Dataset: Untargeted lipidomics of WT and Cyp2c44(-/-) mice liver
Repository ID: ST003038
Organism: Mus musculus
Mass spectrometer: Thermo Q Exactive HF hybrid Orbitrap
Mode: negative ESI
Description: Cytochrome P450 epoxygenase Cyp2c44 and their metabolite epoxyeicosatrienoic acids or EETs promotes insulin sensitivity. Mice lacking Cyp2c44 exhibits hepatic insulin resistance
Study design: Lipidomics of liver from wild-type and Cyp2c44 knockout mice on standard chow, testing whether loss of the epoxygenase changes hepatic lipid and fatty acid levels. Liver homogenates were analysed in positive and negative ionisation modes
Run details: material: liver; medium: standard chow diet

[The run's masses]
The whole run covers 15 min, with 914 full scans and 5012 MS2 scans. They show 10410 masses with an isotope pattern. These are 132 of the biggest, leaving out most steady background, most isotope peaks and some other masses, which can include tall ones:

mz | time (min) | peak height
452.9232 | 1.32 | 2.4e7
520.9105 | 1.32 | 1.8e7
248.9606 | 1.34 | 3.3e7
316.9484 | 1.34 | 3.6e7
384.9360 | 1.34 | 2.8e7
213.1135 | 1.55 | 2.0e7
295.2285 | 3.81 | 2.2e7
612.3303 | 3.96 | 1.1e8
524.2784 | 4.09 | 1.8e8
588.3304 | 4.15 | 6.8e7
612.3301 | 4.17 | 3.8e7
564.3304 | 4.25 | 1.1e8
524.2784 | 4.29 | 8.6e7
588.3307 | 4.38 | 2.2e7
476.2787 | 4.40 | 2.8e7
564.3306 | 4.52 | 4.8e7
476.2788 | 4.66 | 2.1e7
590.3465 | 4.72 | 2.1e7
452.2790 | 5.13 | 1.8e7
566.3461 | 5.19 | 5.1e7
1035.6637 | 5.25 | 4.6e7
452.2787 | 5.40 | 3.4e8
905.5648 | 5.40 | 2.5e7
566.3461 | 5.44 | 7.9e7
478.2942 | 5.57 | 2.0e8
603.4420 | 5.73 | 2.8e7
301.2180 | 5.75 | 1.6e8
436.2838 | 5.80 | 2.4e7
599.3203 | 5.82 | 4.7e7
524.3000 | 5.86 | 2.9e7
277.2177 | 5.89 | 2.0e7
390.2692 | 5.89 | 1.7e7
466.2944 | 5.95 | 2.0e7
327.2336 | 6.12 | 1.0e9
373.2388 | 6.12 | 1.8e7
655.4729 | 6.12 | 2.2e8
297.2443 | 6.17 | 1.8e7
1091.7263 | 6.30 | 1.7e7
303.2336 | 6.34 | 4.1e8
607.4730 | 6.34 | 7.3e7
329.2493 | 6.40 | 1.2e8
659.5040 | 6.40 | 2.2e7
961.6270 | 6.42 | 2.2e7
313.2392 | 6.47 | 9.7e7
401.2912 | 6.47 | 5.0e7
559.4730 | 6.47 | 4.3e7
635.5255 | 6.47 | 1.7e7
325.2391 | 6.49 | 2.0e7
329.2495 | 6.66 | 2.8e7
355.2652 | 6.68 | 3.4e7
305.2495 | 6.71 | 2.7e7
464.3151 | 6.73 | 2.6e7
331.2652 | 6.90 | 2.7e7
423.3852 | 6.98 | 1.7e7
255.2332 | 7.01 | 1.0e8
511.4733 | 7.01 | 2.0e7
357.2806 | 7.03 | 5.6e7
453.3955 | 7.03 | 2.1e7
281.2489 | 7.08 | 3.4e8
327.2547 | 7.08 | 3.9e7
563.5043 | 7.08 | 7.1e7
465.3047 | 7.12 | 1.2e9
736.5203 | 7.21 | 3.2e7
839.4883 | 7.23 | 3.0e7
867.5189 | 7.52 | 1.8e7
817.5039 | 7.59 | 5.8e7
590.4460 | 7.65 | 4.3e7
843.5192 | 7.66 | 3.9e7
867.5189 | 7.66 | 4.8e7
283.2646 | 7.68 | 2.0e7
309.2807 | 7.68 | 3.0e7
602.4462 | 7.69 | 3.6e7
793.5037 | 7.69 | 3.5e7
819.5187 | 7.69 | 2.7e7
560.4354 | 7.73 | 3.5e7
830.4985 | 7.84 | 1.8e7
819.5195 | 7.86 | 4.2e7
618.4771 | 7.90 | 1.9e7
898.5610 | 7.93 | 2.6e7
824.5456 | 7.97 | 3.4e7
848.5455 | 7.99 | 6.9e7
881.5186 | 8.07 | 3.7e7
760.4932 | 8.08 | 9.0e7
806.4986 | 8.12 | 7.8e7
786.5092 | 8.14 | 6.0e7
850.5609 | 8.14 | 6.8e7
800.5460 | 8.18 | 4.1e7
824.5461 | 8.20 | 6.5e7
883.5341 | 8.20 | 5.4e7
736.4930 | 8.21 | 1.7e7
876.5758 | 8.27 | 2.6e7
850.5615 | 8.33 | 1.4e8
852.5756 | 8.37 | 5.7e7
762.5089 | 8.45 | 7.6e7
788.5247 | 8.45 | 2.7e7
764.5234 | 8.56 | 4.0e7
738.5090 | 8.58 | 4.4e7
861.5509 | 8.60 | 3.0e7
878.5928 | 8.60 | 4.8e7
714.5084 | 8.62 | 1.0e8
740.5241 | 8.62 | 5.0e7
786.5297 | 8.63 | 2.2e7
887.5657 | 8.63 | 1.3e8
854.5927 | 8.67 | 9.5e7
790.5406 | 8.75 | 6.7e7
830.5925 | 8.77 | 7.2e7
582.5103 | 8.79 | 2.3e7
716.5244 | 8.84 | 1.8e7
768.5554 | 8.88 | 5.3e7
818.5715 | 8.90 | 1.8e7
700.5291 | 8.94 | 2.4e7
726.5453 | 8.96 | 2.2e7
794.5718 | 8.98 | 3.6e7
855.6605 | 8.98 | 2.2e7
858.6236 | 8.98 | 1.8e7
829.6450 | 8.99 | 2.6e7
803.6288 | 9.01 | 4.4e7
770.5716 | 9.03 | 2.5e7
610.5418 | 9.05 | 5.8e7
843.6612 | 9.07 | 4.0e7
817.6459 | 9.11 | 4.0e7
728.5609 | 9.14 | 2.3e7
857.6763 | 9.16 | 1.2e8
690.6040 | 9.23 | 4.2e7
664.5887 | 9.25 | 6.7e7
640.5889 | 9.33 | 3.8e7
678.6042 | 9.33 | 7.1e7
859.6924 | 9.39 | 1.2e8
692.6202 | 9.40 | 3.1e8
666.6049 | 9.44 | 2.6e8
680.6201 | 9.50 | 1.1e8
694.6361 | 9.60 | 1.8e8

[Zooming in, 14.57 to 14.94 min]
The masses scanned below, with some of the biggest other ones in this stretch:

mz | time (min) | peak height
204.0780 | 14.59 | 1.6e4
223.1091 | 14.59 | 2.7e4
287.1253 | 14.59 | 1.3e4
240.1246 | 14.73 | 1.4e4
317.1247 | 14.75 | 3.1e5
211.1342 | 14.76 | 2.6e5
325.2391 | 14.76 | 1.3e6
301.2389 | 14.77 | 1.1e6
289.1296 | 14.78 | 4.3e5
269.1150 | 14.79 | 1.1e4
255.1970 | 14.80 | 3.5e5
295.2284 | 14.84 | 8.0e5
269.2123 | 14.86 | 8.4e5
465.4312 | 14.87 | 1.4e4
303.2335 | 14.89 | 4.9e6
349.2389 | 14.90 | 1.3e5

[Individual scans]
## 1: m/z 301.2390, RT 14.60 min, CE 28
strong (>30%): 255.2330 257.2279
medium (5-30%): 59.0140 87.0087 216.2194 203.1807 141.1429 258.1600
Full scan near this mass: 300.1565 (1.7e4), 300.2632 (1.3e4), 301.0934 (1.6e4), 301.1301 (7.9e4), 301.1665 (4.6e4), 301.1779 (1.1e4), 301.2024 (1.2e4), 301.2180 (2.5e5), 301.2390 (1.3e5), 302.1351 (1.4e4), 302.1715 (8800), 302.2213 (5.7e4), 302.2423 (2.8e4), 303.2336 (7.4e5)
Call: The ion is C17H33O4-. Confidence 1.00.
Peak formulas, by exact mass: 59.0140: C2H3O2-; 87.0087: C3H3O3-; 203.1807: C15H23-; 255.2330: C16H31O2- (CH2O2 lost)

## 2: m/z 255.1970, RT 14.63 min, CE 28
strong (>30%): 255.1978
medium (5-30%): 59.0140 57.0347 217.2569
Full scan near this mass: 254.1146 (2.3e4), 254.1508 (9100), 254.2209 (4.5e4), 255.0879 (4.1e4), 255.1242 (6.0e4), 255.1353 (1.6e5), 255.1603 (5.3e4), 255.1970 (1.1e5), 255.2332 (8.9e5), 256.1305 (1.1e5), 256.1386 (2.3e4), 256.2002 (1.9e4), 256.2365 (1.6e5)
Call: The ion is C15H27O3-. Confidence 0.98.
Peak formulas, by exact mass: 57.0347: C3H5O-; 59.0140: C2H3O2-; 255.1978: C15H27O3- (precursor)

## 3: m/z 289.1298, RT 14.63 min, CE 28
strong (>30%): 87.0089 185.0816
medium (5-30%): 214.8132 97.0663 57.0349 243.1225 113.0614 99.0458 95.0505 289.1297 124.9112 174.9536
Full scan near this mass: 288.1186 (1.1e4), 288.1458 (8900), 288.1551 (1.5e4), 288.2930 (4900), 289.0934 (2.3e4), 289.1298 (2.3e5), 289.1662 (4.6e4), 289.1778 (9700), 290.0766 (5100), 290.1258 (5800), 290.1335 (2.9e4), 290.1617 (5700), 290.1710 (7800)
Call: The ion is C13H21O7-. Confidence 0.97.
Peak formulas, by exact mass: 57.0349: C3H5O-; 87.0089: C3H3O3-; 95.0505: C6H7O-; 97.0663: C6H9O-; 99.0458: C5H7O2-; 113.0614: C6H9O2-; 185.0816: C9H13O4-; 289.1297: C13H21O7- (precursor)

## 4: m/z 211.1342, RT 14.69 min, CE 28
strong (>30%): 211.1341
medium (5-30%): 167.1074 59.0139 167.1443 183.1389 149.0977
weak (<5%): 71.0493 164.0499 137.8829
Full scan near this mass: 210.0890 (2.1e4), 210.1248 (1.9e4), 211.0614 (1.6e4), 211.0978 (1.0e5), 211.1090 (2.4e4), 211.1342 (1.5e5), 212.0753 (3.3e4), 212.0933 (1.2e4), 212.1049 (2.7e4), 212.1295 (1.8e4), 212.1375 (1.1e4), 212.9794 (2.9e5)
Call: C12H19O3-; most likely C12H20O3 as [M-H]-. No structure assigned. Confidence 0.92.
Peak formulas, by exact mass: 59.0139: C2H3O2-; 149.0977: C10H13O- (C2H6O2 lost); 167.1074: C10H15O2- (C2H4O lost); 167.1443: C11H19O- (CO2 lost); 183.1389: C11H19O2- (CO lost); 211.1341: C12H19O3- (precursor)

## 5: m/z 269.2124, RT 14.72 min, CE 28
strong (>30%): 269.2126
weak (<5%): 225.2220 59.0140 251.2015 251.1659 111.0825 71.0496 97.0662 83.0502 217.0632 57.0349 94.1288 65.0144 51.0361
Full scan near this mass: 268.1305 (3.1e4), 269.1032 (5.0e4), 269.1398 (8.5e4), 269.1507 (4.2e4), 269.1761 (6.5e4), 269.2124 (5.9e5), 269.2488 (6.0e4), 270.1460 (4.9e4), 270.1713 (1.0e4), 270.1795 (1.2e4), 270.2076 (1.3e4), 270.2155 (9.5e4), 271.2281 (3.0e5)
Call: C16H29O3-; most likely C16H30O3 as [M-H]-. No structure assigned. Confidence 0.95. Likely class: Fatty Acyls.
Possible structures for C16H30O3 [M-H]- (probability): 16-oxohexadecanoic acid, O=CCCCCCCCCCCCCCCC(=O)O 0.17; 15-oxo-hexadecanoic acid, CC(=O)CCCCCCCCCCCCCC(=O)O 0.07; 14-oxohexadecanoic acid, CCC(=O)CCCCCCCCCCCCC(=O)O 0.06; 11-Oxohexadecanoic acid, CCCCCC(=O)CCCCCCCCCC(=O)O 0.05; 4-keto palmitic acid, CCCCCCCCCCCCC(=O)CCC(=O)O 0.03; something else 0.62
Peak formulas, by exact mass: 57.0349: C3H5O-; 59.0140: C2H3O2-; 71.0496: C4H7O-; 83.0502: C5H7O-; 97.0662: C6H9O-; 111.0825: C7H11O-; 225.2220: C15H29O- (CO2 lost); 251.2015: C16H27O2- (H2O lost); 269.2126: C16H29O3- (precursor)

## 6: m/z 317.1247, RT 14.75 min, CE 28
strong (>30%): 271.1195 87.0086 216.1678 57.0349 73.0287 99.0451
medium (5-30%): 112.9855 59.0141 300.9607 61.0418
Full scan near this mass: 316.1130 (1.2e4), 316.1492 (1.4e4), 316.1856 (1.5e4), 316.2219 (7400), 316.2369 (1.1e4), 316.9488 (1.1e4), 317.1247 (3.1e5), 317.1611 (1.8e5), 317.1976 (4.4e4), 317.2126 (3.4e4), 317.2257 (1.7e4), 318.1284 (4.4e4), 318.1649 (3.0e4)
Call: The ion is C14H21O8-. Confidence 0.94.
Peak formulas, by exact mass: 57.0349: C3H5O-; 59.0141: C2H3O2-; 73.0287: C3H5O2-; 87.0086: C3H3O3-; 99.0451: C5H7O2-; 271.1195: C13H19O6- (CH2O2 lost)

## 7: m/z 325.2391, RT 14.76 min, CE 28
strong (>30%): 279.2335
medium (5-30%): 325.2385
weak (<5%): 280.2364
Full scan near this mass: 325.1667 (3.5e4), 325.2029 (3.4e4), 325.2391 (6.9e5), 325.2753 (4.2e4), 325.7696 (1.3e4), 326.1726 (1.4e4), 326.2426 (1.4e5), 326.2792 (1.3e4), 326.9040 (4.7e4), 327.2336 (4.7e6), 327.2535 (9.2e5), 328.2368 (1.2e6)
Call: The ion is C19H33O4-. Confidence 0.99.
Peak formulas, by exact mass: 279.2335: C18H31O2- (CH2O2 lost); 325.2385: C19H33O4- (precursor)

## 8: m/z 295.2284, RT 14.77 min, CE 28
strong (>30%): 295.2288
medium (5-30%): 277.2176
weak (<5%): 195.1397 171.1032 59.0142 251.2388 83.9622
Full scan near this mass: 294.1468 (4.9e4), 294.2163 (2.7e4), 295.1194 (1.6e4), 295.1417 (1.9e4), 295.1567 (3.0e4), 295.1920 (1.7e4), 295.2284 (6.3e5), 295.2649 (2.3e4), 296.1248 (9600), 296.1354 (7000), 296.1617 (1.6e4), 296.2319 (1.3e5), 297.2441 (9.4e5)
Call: The ion is C18H31O3-. Confidence 1.00.
Peak formulas, by exact mass: 59.0142: C2H3O2-; 171.1032: C9H15O3-; 195.1397: C12H19O2-; 251.2388: C17H31O- (CO2 lost); 277.2176: C18H29O2- (H2O lost); 295.2288: C18H31O3- (precursor)

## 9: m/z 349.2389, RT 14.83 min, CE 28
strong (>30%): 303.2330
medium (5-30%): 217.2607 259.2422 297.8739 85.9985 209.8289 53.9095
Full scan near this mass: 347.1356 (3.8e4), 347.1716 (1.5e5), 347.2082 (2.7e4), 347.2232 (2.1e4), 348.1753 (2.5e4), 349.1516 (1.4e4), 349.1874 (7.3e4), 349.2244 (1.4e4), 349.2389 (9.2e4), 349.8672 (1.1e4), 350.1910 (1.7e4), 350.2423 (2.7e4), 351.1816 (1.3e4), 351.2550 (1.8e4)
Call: The ion is C21H33O4-. Confidence 0.99.
Peak formulas, by exact mass: 303.2330: C20H31O2- (CH2O2 lost)

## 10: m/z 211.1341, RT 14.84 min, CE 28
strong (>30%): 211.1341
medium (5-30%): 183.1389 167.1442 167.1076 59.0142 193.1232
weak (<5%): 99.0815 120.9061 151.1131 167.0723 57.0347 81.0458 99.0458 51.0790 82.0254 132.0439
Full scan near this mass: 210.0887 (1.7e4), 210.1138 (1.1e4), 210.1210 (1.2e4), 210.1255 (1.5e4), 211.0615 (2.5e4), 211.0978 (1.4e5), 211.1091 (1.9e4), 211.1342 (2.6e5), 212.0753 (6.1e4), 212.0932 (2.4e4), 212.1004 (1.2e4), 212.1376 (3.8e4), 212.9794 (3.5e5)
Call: The ion is C12H19O3-. Confidence 1.00.
Peak formulas, by exact mass: 57.0347: C3H5O-; 59.0142: C2H3O2-; 99.0458: C5H7O2-; 99.0815: C6H11O-; 151.1131: C10H15O- (C2H4O2 lost); 167.0723: C9H11O3- (C3H8 lost); 167.1076: C10H15O2- (C2H4O lost); 167.1442: C11H19O- (CO2 lost); 183.1389: C11H19O2- (CO lost); 193.1232: C12H17O2- (H2O lost); 211.1341: C12H19O3- (precursor)

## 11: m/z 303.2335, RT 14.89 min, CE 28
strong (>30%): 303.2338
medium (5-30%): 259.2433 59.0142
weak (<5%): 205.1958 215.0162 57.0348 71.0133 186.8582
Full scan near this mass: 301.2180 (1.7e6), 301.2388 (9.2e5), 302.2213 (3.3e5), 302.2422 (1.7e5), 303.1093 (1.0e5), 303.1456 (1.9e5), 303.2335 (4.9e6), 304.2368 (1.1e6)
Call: The ion is C20H31O2-. Confidence 1.00. Likely class: Fatty Acyls.
Peak formulas, by exact mass: 57.0348: C3H5O-; 59.0142: C2H3O2-; 71.0133: C3H3O2-; 205.1958: C15H25- (C5H6O2 lost); 259.2433: C19H31- (CO2 lost); 303.2338: C20H31O2- (precursor)

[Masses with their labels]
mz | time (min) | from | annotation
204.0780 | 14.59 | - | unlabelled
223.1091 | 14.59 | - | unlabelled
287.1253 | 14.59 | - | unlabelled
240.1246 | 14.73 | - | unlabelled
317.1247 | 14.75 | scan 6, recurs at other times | C14H21O8- (perhaps background, or a peak's tail)
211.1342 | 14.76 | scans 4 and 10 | probably C12H20O3 [M-H]-
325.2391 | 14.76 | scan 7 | C19H33O4-
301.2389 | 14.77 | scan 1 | C17H33O4-
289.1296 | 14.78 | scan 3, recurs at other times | C13H21O7- (perhaps background, or a peak's tail)
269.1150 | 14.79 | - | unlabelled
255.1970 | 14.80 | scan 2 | C15H27O3-
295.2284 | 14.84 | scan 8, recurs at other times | C18H31O3- (perhaps background, or a peak's tail)
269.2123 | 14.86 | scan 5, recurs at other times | probably C16H30O3 [M-H]- (perhaps background, or a peak's tail)
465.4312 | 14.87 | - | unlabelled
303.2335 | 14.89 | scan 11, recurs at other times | C20H31O2- (perhaps background, or a peak's tail)
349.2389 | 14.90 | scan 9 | C21H33O4-